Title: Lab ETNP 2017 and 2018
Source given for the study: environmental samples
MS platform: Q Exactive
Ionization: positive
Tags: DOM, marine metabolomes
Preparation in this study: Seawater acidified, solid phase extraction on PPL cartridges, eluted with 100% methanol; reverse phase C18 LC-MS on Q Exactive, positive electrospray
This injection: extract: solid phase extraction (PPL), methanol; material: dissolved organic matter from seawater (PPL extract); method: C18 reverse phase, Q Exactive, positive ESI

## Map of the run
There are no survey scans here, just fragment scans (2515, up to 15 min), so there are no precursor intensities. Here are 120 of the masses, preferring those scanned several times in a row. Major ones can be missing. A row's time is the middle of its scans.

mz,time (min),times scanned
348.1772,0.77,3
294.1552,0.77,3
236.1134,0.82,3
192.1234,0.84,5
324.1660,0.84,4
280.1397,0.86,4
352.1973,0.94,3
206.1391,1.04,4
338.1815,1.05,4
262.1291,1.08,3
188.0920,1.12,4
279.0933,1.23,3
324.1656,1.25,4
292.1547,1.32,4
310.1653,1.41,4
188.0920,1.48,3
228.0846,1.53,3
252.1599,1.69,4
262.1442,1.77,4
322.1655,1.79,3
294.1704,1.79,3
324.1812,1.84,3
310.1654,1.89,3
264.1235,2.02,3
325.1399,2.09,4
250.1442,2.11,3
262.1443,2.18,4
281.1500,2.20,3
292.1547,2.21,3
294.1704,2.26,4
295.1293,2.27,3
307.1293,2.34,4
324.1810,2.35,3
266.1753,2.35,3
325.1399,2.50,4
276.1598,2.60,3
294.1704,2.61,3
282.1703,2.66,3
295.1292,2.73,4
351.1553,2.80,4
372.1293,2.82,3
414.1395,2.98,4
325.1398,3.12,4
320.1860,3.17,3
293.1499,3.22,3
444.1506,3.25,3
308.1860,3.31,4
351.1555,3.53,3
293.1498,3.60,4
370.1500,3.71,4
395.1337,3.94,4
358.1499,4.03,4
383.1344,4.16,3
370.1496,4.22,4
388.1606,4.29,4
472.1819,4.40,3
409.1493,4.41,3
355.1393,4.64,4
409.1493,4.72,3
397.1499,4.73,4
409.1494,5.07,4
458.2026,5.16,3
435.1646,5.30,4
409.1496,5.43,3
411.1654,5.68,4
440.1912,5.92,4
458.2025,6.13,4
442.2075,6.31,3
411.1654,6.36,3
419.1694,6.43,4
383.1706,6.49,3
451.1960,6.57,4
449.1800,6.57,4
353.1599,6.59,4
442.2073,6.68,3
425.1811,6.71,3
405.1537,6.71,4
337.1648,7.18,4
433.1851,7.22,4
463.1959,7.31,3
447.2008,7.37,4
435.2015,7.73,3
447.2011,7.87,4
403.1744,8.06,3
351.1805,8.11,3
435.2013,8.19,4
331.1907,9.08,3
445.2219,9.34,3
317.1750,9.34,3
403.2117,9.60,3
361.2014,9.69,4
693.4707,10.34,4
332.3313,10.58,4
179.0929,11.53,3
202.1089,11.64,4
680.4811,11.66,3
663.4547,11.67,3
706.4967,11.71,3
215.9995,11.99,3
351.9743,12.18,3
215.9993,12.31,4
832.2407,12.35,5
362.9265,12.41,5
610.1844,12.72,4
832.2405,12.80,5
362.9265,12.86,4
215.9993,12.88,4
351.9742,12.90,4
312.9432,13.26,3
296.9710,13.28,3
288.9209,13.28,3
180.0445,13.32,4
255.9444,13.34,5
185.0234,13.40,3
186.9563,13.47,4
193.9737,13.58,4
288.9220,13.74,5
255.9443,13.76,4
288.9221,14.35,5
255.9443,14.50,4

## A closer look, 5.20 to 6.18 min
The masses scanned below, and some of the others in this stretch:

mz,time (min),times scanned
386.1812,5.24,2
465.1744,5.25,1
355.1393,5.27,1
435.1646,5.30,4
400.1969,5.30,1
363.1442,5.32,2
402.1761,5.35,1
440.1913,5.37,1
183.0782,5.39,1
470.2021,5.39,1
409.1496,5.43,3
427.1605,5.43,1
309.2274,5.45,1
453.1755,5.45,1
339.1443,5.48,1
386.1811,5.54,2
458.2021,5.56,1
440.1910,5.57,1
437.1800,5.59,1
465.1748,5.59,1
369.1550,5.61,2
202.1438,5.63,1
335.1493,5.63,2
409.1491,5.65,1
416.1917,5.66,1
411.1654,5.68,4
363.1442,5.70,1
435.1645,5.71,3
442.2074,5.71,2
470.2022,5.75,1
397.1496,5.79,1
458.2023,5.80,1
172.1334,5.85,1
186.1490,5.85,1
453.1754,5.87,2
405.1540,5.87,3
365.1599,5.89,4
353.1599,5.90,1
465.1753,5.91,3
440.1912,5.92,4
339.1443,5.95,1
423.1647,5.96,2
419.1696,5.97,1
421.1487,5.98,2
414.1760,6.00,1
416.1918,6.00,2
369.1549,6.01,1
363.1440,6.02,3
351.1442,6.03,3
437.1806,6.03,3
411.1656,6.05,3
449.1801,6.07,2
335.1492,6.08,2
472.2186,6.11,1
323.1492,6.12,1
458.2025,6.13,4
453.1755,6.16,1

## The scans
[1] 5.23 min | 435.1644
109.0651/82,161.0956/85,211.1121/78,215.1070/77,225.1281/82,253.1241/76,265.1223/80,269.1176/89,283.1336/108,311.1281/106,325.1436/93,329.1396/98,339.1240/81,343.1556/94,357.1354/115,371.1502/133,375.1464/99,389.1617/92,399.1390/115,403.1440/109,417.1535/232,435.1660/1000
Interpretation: C22H27O9+; most likely C22H26O9 as [M+H]+. No structure assigned. Confidence 0.71.
Peaks:
- m/z 109.0651 C7H9O+
- m/z 161.0956 C11H13O+
- m/z 211.1121 C15H15O+
- m/z 215.1070 C14H15O2+
- m/z 225.1281 C16H17O+
- m/z 265.1223 C18H17O2+
- m/z 269.1176 C17H17O3+
- m/z 283.1336 C18H19O3+
- m/z 311.1281 C19H19O4+
- m/z 325.1436 C20H21O4+
- m/z 329.1396 C19H21O5+
- m/z 339.1240 C20H19O5+
- m/z 343.1556 C20H23O5+ (C2H4O4 lost)
- m/z 371.1502 C21H23O6+ (CH2O2 + H2O lost)
- m/z 435.1660 C22H27O9+ precursor

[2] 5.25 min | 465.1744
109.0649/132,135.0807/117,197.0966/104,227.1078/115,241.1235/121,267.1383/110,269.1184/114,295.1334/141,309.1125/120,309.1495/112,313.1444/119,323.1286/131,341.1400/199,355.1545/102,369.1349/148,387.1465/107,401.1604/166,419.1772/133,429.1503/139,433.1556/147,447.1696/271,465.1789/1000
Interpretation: C23H29O10+; most likely C23H28O10 as [M+H]+. No structure assigned. This scan alone may not settle the call. Confidence 0.75.
Peaks:
- m/z 109.0649 C7H9O+
- m/z 135.0807 C9H11O+
- m/z 197.0966 C14H13O+
- m/z 227.1078 C15H15O2+
- m/z 241.1235 C16H17O2+
- m/z 267.1383 C18H19O2+
- m/z 269.1184 C17H17O3+
- m/z 295.1334 C19H19O3+
- m/z 309.1495 C20H21O3+
- m/z 313.1444 C19H21O4+
- m/z 323.1286 C20H19O4+
- m/z 341.1400 C20H21O5+
- m/z 355.1545 C21H23O5+
- m/z 369.1349 C21H21O6+
- m/z 401.1604 C22H25O7+ (CH2O2 + H2O lost)
- m/z 465.1789 C23H29O10+ precursor

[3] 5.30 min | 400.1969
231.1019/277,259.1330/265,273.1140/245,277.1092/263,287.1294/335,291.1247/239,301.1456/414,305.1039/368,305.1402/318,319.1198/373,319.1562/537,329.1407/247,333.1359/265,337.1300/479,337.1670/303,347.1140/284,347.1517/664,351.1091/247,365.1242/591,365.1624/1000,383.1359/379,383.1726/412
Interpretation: Ion formula C19H30NO8+; adduct and structure open. This scan alone may not settle the call.

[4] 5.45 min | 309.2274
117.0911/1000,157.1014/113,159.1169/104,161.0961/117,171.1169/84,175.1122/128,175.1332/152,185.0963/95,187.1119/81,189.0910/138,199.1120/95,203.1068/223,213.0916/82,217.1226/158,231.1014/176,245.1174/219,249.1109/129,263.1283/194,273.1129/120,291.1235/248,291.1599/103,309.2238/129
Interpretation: C15H33O6+; most likely C15H32O6 as [M+H]+. No structure assigned.

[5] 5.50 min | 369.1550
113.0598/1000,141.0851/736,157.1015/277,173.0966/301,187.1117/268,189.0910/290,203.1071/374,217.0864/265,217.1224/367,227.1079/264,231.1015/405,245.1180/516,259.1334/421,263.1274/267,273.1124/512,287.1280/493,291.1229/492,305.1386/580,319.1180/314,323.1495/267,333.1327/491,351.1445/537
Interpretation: C18H25O8+; most likely C18H24O8 as [M+H]+. No structure assigned. Confidence 0.80.
Peaks:
- m/z 113.0598 C6H9O2+
- m/z 157.1015 C12H13+
- m/z 173.0966 C12H13O+
- m/z 187.1117 C13H15O+
- m/z 189.0910 C12H13O2+
- m/z 203.1071 C13H15O2+
- m/z 217.0864 C13H13O3+
- m/z 217.1224 C14H17O2+
- m/z 227.1079 C15H15O2+
- m/z 231.1015 C14H15O3+
- m/z 245.1180 C15H17O3+
- m/z 259.1334 C16H19O3+
- m/z 263.1274 C15H19O4+
- m/z 273.1124 C16H17O4+
- m/z 287.1280 C17H19O4+
- m/z 291.1229 C16H19O5+ (C2H6O3 lost)
- m/z 305.1386 C17H21O5+ (CH2O2 + H2O lost)
- m/z 319.1180 C17H19O6+
- m/z 323.1495 C17H23O6+ (CH2O2 lost)
- m/z 333.1327 C18H21O6+ (2 H2O lost)
- m/z 351.1445 C18H23O7+ (H2O lost)

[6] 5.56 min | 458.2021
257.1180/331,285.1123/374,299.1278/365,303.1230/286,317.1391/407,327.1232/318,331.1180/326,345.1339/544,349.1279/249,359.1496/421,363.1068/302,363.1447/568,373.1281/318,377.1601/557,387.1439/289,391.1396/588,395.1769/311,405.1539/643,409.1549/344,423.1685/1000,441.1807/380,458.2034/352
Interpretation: C21H32NO10+; most likely C21H28O10 as [M+NH4]+. No structure assigned. Confidence 0.97.
Peaks:
- m/z 299.1278 C18H19O4+
- m/z 317.1391 C18H21O5+
- m/z 327.1232 C19H19O5+
- m/z 331.1180 C18H19O6+
- m/z 345.1339 C19H21O6+
- m/z 349.1279 C18H21O7+
- m/z 359.1496 C20H23O6+
- m/z 363.1447 C19H23O7+
- m/z 373.1281 C20H21O7+
- m/z 377.1601 C20H25O7+
- m/z 387.1439 C21H23O7+
- m/z 391.1396 C20H23O8+
- m/z 405.1539 C21H25O8+ (2 H2O + NH3 lost)
- m/z 458.2034 C21H32NO10+ precursor

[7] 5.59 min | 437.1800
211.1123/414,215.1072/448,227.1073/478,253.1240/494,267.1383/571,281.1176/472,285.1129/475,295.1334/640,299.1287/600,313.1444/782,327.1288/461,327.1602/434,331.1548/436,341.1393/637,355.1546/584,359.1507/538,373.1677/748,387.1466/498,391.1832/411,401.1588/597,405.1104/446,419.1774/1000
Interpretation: C22H29O9+; most likely C22H28O9 as [M+H]+. No structure assigned. This scan alone may not settle the call. Confidence 0.84.
Peaks:
- m/z 211.1123 C15H15O+
- m/z 215.1072 C14H15O2+
- m/z 227.1073 C15H15O2+
- m/z 267.1383 C18H19O2+
- m/z 285.1129 C17H17O4+
- m/z 295.1334 C19H19O3+
- m/z 299.1287 C18H19O4+
- m/z 313.1444 C19H21O4+
- m/z 327.1602 C20H23O4+
- m/z 331.1548 C19H23O5+
- m/z 341.1393 C20H21O5+
- m/z 355.1546 C21H23O5+
- m/z 359.1507 C20H23O6+ (C2H6O3 lost)
- m/z 401.1588 C22H25O7+ (2 H2O lost)

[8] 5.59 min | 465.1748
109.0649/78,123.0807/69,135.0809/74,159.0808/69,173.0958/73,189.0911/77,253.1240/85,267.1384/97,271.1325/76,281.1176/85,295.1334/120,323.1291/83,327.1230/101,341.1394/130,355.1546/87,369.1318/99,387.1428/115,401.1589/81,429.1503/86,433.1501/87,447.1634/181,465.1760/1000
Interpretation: C23H29O10+; most likely C23H28O10 as [M+H]+. No structure assigned. This scan alone may not settle the call. Confidence 0.73.
Peaks:
- m/z 109.0649 C7H9O+
- m/z 123.0807 C8H11O+
- m/z 135.0809 C9H11O+
- m/z 159.0808 C11H11O+
- m/z 173.0958 C12H13O+
- m/z 189.0911 C12H13O2+
- m/z 267.1384 C18H19O2+
- m/z 271.1325 C17H19O3+
- m/z 281.1176 C18H17O3+
- m/z 295.1334 C19H19O3+
- m/z 323.1291 C20H19O4+
- m/z 327.1230 C19H19O5+
- m/z 341.1394 C20H21O5+
- m/z 355.1546 C21H23O5+
- m/z 401.1589 C22H25O7+ (CH2O2 + H2O lost)
- m/z 433.1501 C22H25O9+ (CH4O lost)
- m/z 465.1760 C23H29O10+ precursor

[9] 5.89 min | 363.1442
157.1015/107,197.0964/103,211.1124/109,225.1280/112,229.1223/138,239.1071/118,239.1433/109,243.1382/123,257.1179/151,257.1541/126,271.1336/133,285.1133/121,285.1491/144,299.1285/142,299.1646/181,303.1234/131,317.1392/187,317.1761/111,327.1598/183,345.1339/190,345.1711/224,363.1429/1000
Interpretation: C19H23O7+; most likely C19H22O7 as [M+H]+. No structure assigned. Confidence 0.89.
Peaks:
- m/z 157.1015 C12H13+
- m/z 197.0964 C14H13O+
- m/z 211.1124 C15H15O+
- m/z 225.1280 C16H17O+
- m/z 229.1223 C15H17O2+
- m/z 239.1071 C16H15O2+
- m/z 239.1433 C17H19O+
- m/z 243.1382 C16H19O2+
- m/z 257.1179 C16H17O3+
- m/z 257.1541 C17H21O2+
- m/z 271.1336 C17H19O3+ (C2H4O4 lost)
- m/z 285.1133 C17H17O4+ (C2H6O3 lost)
- m/z 285.1491 C18H21O3+ (CH2O4 lost)
- m/z 299.1285 C18H19O4+ (CH2O2 + H2O lost)
- m/z 303.1234 C17H19O5+ (C2H4O2 lost)
- m/z 317.1392 C18H21O5+ (CH2O2 lost)
- m/z 345.1339 C19H21O6+ (H2O lost)
- m/z 363.1429 C19H23O7+ precursor

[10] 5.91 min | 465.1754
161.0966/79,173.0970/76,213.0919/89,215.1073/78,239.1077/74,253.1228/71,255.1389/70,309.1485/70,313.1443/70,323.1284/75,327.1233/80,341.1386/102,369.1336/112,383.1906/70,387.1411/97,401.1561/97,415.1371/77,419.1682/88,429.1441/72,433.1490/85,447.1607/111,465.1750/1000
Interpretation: Tentative composition C23H29O10+. Confidence 0.53.
Peaks:
- m/z 161.0966 C11H13O+
- m/z 173.0970 C12H13O+
- m/z 213.0919 C14H13O2+
- m/z 215.1073 C14H15O2+
- m/z 239.1077 C16H15O2+
- m/z 253.1228 C17H17O2+
- m/z 255.1389 C17H19O2+
- m/z 309.1485 C20H21O3+
- m/z 313.1443 C19H21O4+
- m/z 323.1284 C20H19O4+
- m/z 327.1233 C19H19O5+
- m/z 341.1386 C20H21O5+
- m/z 369.1336 C21H21O6+
- m/z 433.1490 C22H25O9+ (CH4O lost)
- m/z 465.1750 C23H29O10+ precursor

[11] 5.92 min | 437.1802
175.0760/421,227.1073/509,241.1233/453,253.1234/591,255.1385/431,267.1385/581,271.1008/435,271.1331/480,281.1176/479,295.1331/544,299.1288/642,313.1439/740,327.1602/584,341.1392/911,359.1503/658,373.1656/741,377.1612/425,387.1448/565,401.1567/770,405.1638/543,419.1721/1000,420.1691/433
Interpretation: C22H29O9+; most likely C22H28O9 as [M+H]+. No structure assigned. Confidence 0.88.
Peaks:
- m/z 175.0760 C11H11O2+
- m/z 227.1073 C15H15O2+
- m/z 241.1233 C16H17O2+
- m/z 253.1234 C17H17O2+
- m/z 255.1385 C17H19O2+
- m/z 267.1385 C18H19O2+
- m/z 271.1331 C17H19O3+
- m/z 295.1331 C19H19O3+
- m/z 299.1288 C18H19O4+
- m/z 313.1439 C19H21O4+
- m/z 327.1602 C20H23O4+
- m/z 341.1392 C20H21O5+
- m/z 359.1503 C20H23O6+ (C2H6O3 lost)
- m/z 373.1656 C21H25O6+ (CH2O2 + H2O lost)
- m/z 377.1612 C20H25O7+ (C2H4O2 lost)
- m/z 387.1448 C21H23O7+
- m/z 419.1721 C22H27O8+ (H2O lost)

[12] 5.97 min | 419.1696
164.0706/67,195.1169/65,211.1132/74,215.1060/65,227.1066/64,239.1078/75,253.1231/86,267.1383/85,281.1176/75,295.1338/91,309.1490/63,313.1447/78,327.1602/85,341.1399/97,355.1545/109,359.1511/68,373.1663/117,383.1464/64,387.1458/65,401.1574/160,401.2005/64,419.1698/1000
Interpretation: Ion formula C22H27O8+; adduct and structure open. This scan alone may not settle the call. Confidence 0.92.
Peaks:
- m/z 195.1169 C15H15+
- m/z 227.1066 C15H15O2+
- m/z 239.1078 C16H15O2+
- m/z 253.1231 C17H17O2+
- m/z 267.1383 C18H19O2+
- m/z 281.1176 C18H17O3+
- m/z 295.1338 C19H19O3+
- m/z 309.1490 C20H21O3+
- m/z 313.1447 C19H21O4+
- m/z 327.1602 C20H23O4+ (C2H4O4 lost)
- m/z 341.1399 C20H21O5+ (C2H6O3 lost)
- m/z 355.1545 C21H23O5+ (CH2O2 + H2O lost)
- m/z 373.1663 C21H25O6+ (CH2O2 lost)
- m/z 387.1458 C21H23O7+ (CH4O lost)
- m/z 419.1698 C22H27O8+ precursor

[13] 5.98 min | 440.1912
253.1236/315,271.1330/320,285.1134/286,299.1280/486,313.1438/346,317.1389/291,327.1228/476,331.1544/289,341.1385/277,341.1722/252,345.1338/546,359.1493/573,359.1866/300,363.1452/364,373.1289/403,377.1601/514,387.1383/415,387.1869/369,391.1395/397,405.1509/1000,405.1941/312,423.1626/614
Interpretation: C21H30NO9+; most likely C21H26O9 as [M+NH4]+. No structure assigned. Confidence 0.96.
Peaks:
- m/z 271.1330 C17H19O3+
- m/z 299.1280 C18H19O4+
- m/z 313.1438 C19H21O4+
- m/z 317.1389 C18H21O5+
- m/z 327.1228 C19H19O5+
- m/z 331.1544 C19H23O5+
- m/z 341.1385 C20H21O5+
- m/z 345.1338 C19H21O6+
- m/z 359.1493 C20H23O6+
- m/z 363.1452 C19H23O7+ (C2H7NO2 lost)
- m/z 373.1289 C20H21O7+
- m/z 377.1601 C20H25O7+ (CH5NO2 lost)
- m/z 391.1395 C20H23O8+

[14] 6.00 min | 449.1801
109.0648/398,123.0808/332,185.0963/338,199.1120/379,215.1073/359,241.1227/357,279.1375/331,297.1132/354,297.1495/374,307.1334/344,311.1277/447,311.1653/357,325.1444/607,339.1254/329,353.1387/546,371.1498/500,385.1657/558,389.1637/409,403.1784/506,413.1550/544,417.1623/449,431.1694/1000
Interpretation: Tentative composition C23H29O9+. Confidence 0.78.
Peaks:
- m/z 109.0648 C7H9O+
- m/z 123.0808 C8H11O+
- m/z 185.0963 C13H13O+
- m/z 199.1120 C14H15O+
- m/z 215.1073 C14H15O2+
- m/z 241.1227 C16H17O2+
- m/z 279.1375 C19H19O2+
- m/z 297.1132 C18H17O4+
- m/z 297.1495 C19H21O3+
- m/z 307.1334 C20H19O3+
- m/z 311.1277 C19H19O4+
- m/z 311.1653 C20H23O3+
- m/z 325.1444 C20H21O4+
- m/z 353.1387 C21H21O5+
- m/z 371.1498 C21H23O6+ (C2H6O3 lost)
- m/z 385.1657 C22H25O6+ (CH2O2 + H2O lost)
- m/z 431.1694 C23H27O8+ (H2O lost)

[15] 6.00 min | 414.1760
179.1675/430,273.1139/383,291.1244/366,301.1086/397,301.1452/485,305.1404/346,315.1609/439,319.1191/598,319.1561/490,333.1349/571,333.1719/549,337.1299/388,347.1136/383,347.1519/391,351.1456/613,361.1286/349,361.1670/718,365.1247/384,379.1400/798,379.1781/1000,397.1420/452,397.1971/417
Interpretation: Ion formula C19H28NO9+; adduct and structure open. Confidence 1.00.
Peaks:
- m/z 301.1086 C17H17O5+
- m/z 319.1191 C17H19O6+
- m/z 333.1349 C18H21O6+
- m/z 347.1136 C18H19O7+
- m/z 351.1456 C18H23O7+ (CH5NO2 lost)
- m/z 361.1286 C19H21O7+ (2 H2O + NH3 lost)
- m/z 365.1247 C18H21O8+
- m/z 379.1400 C19H23O8+ (H2O + NH3 lost)

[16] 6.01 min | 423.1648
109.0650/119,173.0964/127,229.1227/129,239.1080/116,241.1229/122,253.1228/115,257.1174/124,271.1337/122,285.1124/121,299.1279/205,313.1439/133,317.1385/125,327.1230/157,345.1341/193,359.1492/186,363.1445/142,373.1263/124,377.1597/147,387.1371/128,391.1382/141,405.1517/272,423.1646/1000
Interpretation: C21H27O9+; most likely C21H26O9 as [M+H]+. No structure assigned. Confidence 0.86. Class: Prenol lipids.
Peaks:
- m/z 109.0650 C7H9O+
- m/z 173.0964 C12H13O+
- m/z 229.1227 C15H17O2+
- m/z 239.1080 C16H15O2+
- m/z 241.1229 C16H17O2+
- m/z 253.1228 C17H17O2+
- m/z 257.1174 C16H17O3+
- m/z 271.1337 C17H19O3+
- m/z 285.1124 C17H17O4+
- m/z 299.1279 C18H19O4+
- m/z 313.1439 C19H21O4+
- m/z 317.1385 C18H21O5+
- m/z 327.1230 C19H19O5+
- m/z 345.1341 C19H21O6+ (C2H6O3 lost)
- m/z 359.1492 C20H23O6+ (CH2O2 + H2O lost)
- m/z 363.1445 C19H23O7+ (C2H4O2 lost)
- m/z 377.1597 C20H25O7+ (CH2O2 lost)
- m/z 391.1382 C20H23O8+ (CH4O lost)
- m/z 423.1646 C21H27O9+ precursor

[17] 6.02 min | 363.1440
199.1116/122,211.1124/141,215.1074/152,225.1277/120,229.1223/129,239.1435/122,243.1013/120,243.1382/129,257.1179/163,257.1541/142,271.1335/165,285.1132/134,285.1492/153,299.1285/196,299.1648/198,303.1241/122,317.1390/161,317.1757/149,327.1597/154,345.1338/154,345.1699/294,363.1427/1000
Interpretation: C19H23O7+; most likely C19H22O7 as [M+H]+. No structure assigned. Confidence 0.88.
Peaks:
- m/z 199.1116 C14H15O+
- m/z 211.1124 C15H15O+
- m/z 215.1074 C14H15O2+
- m/z 225.1277 C16H17O+
- m/z 229.1223 C15H17O2+
- m/z 239.1435 C17H19O+
- m/z 243.1013 C15H15O3+
- m/z 243.1382 C16H19O2+
- m/z 257.1179 C16H17O3+
- m/z 257.1541 C17H21O2+
- m/z 271.1335 C17H19O3+ (C2H4O4 lost)
- m/z 285.1132 C17H17O4+ (C2H6O3 lost)
- m/z 285.1492 C18H21O3+ (CH2O4 lost)
- m/z 299.1285 C18H19O4+ (CH2O2 + H2O lost)
- m/z 303.1241 C17H19O5+ (C2H4O2 lost)
- m/z 317.1390 C18H21O5+ (CH2O2 lost)
- m/z 345.1338 C19H21O6+ (H2O lost)
- m/z 363.1427 C19H23O7+ precursor

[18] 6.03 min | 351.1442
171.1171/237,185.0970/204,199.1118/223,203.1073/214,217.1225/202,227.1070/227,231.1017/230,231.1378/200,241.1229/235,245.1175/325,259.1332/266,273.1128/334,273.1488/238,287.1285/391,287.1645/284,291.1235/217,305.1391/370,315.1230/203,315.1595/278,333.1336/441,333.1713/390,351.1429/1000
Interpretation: C18H23O7+; most likely C18H22O7 as [M+H]+. No structure assigned. Confidence 0.87.
Peaks:
- m/z 171.1171 C13H15+
- m/z 185.0970 C13H13O+
- m/z 199.1118 C14H15O+
- m/z 203.1073 C13H15O2+
- m/z 217.1225 C14H17O2+
- m/z 227.1070 C15H15O2+
- m/z 231.1017 C14H15O3+
- m/z 231.1378 C15H19O2+
- m/z 241.1229 C16H17O2+
- m/z 245.1175 C15H17O3+
- m/z 259.1332 C16H19O3+ (C2H4O4 lost)
- m/z 273.1128 C16H17O4+ (C2H6O3 lost)
- m/z 273.1488 C17H21O3+ (CH2O4 lost)
- m/z 287.1285 C17H19O4+ (CH2O2 + H2O lost)
- m/z 291.1235 C16H19O5+ (C2H4O2 lost)
- m/z 305.1391 C17H21O5+ (CH2O2 lost)
- m/z 315.1230 C18H19O5+ (2 H2O lost)
- m/z 333.1336 C18H21O6+ (H2O lost)
- m/z 351.1429 C18H23O7+ precursor

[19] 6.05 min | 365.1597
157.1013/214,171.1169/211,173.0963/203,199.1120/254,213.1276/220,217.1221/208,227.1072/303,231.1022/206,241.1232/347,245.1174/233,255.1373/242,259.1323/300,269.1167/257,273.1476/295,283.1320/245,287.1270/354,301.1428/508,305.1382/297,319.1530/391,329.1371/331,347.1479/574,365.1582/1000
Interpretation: C19H25O7+; most likely C19H24O7 as [M+H]+. No structure assigned. Confidence 0.87.
Peaks:
- m/z 157.1013 C12H13+
- m/z 171.1169 C13H15+
- m/z 173.0963 C12H13O+
- m/z 199.1120 C14H15O+
- m/z 213.1276 C15H17O+
- m/z 217.1221 C14H17O2+
- m/z 227.1072 C15H15O2+
- m/z 231.1022 C14H15O3+
- m/z 241.1232 C16H17O2+
- m/z 245.1174 C15H17O3+
- m/z 269.1167 C17H17O3+
- m/z 305.1382 C17H21O5+ (C2H4O2 lost)
- m/z 365.1582 C19H25O7+ precursor

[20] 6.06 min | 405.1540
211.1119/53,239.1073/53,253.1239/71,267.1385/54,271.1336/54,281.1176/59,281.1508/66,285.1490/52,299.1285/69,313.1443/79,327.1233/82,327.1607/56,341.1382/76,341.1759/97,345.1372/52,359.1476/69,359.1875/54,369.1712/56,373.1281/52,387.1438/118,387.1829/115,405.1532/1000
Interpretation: Comes out with scan 13, and the two masses fit one molecule, C21H26O9, as [M+NH4]+ there and [M+H-H2O]+ here. The ion is then C21H25O8+.
Peaks:
- m/z 211.1119 C15H15O+
- m/z 239.1073 C16H15O2+
- m/z 267.1385 C18H19O2+
- m/z 271.1336 C17H19O3+
- m/z 281.1176 C18H17O3+
- m/z 285.1490 C18H21O3+
- m/z 299.1285 C18H19O4+
- m/z 313.1443 C19H21O4+ (C2H4O4 lost)
- m/z 327.1233 C19H19O5+ (C2H6O3 lost)
- m/z 327.1607 C20H23O4+ (CH2O4 lost)
- m/z 341.1382 C20H21O5+ (CH2O2 + H2O lost)
- m/z 373.1281 C20H21O7+ (CH4O lost)
- m/z 387.1438 C21H23O7+ (H2O lost)
- m/z 405.1532 C21H25O8+ precursor

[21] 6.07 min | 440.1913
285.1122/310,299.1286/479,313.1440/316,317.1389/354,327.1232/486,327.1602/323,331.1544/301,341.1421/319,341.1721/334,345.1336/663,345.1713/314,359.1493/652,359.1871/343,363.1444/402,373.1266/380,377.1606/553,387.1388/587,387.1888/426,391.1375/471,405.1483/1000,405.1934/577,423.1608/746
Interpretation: Ion formula C21H30NO9+; adduct and structure open. Confidence 0.99.
Peaks:
- m/z 299.1286 C18H19O4+
- m/z 313.1440 C19H21O4+
- m/z 317.1389 C18H21O5+
- m/z 327.1232 C19H19O5+
- m/z 327.1602 C20H23O4+
- m/z 331.1544 C19H23O5+
- m/z 345.1336 C19H21O6+
- m/z 345.1713 C20H25O5+ (CH5NO4 lost)
- m/z 359.1493 C20H23O6+
- m/z 363.1444 C19H23O7+ (C2H7NO2 lost)
- m/z 377.1606 C20H25O7+ (CH5NO2 lost)
- m/z 387.1888 C18H29NO8+•

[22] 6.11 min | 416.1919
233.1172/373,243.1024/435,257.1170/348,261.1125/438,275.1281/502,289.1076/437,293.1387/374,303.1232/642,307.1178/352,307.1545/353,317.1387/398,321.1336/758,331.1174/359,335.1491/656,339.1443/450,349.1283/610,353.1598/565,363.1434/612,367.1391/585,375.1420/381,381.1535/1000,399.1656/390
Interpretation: C19H30NO9+; most likely C19H26O9 as [M+NH4]+. No structure assigned. Confidence 0.96.
Peaks:
- m/z 233.1172 C14H17O3+
- m/z 257.1170 C16H17O3+
- m/z 275.1281 C16H19O4+
- m/z 289.1076 C16H17O5+
- m/z 293.1387 C16H21O5+
- m/z 303.1232 C17H19O5+
- m/z 307.1178 C16H19O6+
- m/z 307.1545 C17H23O5+
- m/z 317.1387 C18H21O5+
- m/z 321.1336 C17H21O6+
- m/z 331.1174 C18H19O6+
- m/z 335.1491 C18H23O6+
- m/z 339.1443 C17H23O7+ (C2H7NO2 lost)
- m/z 349.1283 C18H21O7+
- m/z 353.1598 C18H25O7+ (CH5NO2 lost)
- m/z 363.1434 C19H23O7+ (2 H2O + NH3 lost)
- m/z 367.1391 C18H23O8+
- m/z 399.1656 C19H27O9+ (NH3 lost)

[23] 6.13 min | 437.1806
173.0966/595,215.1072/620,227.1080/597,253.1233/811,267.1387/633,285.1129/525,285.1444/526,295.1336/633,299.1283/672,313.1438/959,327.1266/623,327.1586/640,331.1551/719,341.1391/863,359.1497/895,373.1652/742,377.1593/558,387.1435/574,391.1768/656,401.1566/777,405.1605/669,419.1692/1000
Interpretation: C22H29O9+; most likely C22H28O9 as [M+H]+. No structure assigned. Confidence 0.95.
Peaks:
- m/z 173.0966 C12H13O+
- m/z 215.1072 C14H15O2+
- m/z 227.1080 C15H15O2+
- m/z 253.1233 C17H17O2+
- m/z 267.1387 C18H19O2+
- m/z 285.1129 C17H17O4+
- m/z 295.1336 C19H19O3+
- m/z 299.1283 C18H19O4+
- m/z 313.1438 C19H21O4+
- m/z 327.1586 C20H23O4+
- m/z 331.1551 C19H23O5+
- m/z 341.1391 C20H21O5+
- m/z 359.1497 C20H23O6+ (C2H6O3 lost)
- m/z 373.1652 C21H25O6+ (CH2O2 + H2O lost)
- m/z 377.1593 C20H25O7+ (C2H4O2 lost)
- m/z 387.1435 C21H23O7+
- m/z 391.1768 C21H27O7+ (CH2O2 lost)

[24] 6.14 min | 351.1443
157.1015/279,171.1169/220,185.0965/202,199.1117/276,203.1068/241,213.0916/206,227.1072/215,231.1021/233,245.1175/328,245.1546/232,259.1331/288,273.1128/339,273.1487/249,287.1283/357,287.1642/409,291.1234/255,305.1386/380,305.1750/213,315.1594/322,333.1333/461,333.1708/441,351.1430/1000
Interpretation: C18H23O7+; most likely C18H22O7 as [M+H]+. No structure assigned. Confidence 0.86.
Peaks:
- m/z 157.1015 C12H13+
- m/z 171.1169 C13H15+
- m/z 185.0965 C13H13O+
- m/z 199.1117 C14H15O+
- m/z 203.1068 C13H15O2+
- m/z 213.0916 C14H13O2+
- m/z 227.1072 C15H15O2+
- m/z 231.1021 C14H15O3+
- m/z 245.1175 C15H17O3+
- m/z 245.1546 C16H21O2+
- m/z 259.1331 C16H19O3+ (C2H4O4 lost)
- m/z 273.1128 C16H17O4+ (C2H6O3 lost)
- m/z 273.1487 C17H21O3+ (CH2O4 lost)
- m/z 287.1283 C17H19O4+ (CH2O2 + H2O lost)
- m/z 291.1234 C16H19O5+ (C2H4O2 lost)
- m/z 305.1386 C17H21O5+ (CH2O2 lost)
- m/z 333.1333 C18H21O6+ (H2O lost)
- m/z 351.1430 C18H23O7+ precursor

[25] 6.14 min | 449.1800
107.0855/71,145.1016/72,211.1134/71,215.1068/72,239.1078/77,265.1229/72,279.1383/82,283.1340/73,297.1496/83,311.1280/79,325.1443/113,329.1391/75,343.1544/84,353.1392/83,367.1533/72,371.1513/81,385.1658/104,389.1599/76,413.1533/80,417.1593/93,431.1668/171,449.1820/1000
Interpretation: C23H29O9+; most likely C23H28O9 as [M+H]+. No structure assigned. This scan alone may not settle the call. Confidence 0.72.
Peaks:
- m/z 107.0855 C8H11+
- m/z 145.1016 C11H13+
- m/z 215.1068 C14H15O2+
- m/z 239.1078 C16H15O2+
- m/z 265.1229 C18H17O2+
- m/z 279.1383 C19H19O2+
- m/z 283.1340 C18H19O3+
- m/z 297.1496 C19H21O3+
- m/z 311.1280 C19H19O4+
- m/z 325.1443 C20H21O4+
- m/z 329.1391 C19H21O5+
- m/z 343.1544 C20H23O5+
- m/z 353.1392 C21H21O5+
- m/z 385.1658 C22H25O6+ (CH2O2 + H2O lost)
- m/z 389.1599 C21H25O7+ (C2H4O2 lost)
- m/z 449.1820 C23H29O9+ precursor

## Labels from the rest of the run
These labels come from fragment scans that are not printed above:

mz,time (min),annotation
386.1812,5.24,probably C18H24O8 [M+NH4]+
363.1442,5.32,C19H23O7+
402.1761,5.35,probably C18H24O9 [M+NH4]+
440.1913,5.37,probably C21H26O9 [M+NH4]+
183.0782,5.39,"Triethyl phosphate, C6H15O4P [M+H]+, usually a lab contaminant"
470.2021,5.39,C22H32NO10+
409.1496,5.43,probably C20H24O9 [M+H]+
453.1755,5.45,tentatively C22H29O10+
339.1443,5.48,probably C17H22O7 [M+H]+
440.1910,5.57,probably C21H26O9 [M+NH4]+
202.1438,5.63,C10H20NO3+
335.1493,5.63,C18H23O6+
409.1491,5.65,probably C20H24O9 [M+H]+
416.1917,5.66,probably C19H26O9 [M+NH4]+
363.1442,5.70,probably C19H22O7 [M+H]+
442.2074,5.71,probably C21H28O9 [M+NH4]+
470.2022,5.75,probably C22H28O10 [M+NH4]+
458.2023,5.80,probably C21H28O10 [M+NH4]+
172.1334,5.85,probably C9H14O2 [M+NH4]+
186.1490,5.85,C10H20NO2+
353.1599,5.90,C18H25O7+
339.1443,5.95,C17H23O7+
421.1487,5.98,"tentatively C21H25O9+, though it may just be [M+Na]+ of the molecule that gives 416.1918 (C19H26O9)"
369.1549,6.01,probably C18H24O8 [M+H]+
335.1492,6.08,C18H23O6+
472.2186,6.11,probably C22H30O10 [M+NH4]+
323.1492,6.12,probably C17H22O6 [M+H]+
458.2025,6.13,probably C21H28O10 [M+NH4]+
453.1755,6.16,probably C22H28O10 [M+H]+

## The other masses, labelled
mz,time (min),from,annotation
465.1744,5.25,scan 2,probably C23H28O10 [M+H]+
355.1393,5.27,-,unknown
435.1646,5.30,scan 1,probably C22H26O9 [M+H]+
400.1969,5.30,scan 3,probably C19H30NO8+
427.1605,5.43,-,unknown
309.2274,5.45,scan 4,probably C15H32O6 [M+H]+
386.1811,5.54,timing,probably [M+NH4]+ of the molecule that gives 369.1550 (C18H24O8)
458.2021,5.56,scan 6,probably C21H28O10 [M+NH4]+
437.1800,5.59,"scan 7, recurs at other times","probably C22H28O9 [M+H]+ (perhaps background, or a peak's tail)"
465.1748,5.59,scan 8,probably C23H28O10 [M+H]+
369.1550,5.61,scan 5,probably C18H24O8 [M+H]+
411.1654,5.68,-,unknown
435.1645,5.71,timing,probably [M+H-H2O]+ of the molecule that gives 470.2022 (C22H28O10)
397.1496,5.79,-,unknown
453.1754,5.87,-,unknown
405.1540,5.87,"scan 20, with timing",probably [M+H-H2O]+ of the molecule that gives 440.1912 (C21H26O9)
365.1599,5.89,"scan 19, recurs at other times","probably C19H24O7 [M+H]+ (perhaps background, or a peak's tail)"
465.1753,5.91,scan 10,tentatively C23H29O10+
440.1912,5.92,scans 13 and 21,probably C21H26O9 [M+NH4]+
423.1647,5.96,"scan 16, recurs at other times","probably C21H26O9 [M+H]+ (perhaps background, or a peak's tail)"
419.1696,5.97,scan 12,probably C22H27O8+
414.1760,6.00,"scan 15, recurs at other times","C19H28NO9+ (perhaps background, or a peak's tail)"
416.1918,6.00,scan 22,probably C19H26O9 [M+NH4]+
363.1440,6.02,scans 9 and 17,probably C19H22O7 [M+H]+
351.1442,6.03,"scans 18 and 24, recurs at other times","probably C18H22O7 [M+H]+ (perhaps background, or a peak's tail)"
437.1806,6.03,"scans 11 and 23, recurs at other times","probably C22H28O9 [M+H]+ (perhaps background, or a peak's tail)"
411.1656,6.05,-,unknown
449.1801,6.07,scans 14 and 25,probably C23H28O9 [M+H]+

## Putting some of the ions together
- At 5.61 min, 2 masses probably come from one molecule, C18H24O8: 369.1550 [M+H]+ and 386.1811 [M+NH4]+.
- At 5.75 min, 2 masses probably come from one molecule, C22H28O10: 470.2022 [M+NH4]+ and 435.1645 [M+H-H2O]+.
- At 5.92 min, 2 masses probably come from one molecule, C21H26O9: 440.1912 [M+NH4]+ and 405.1540 [M+H-H2O]+.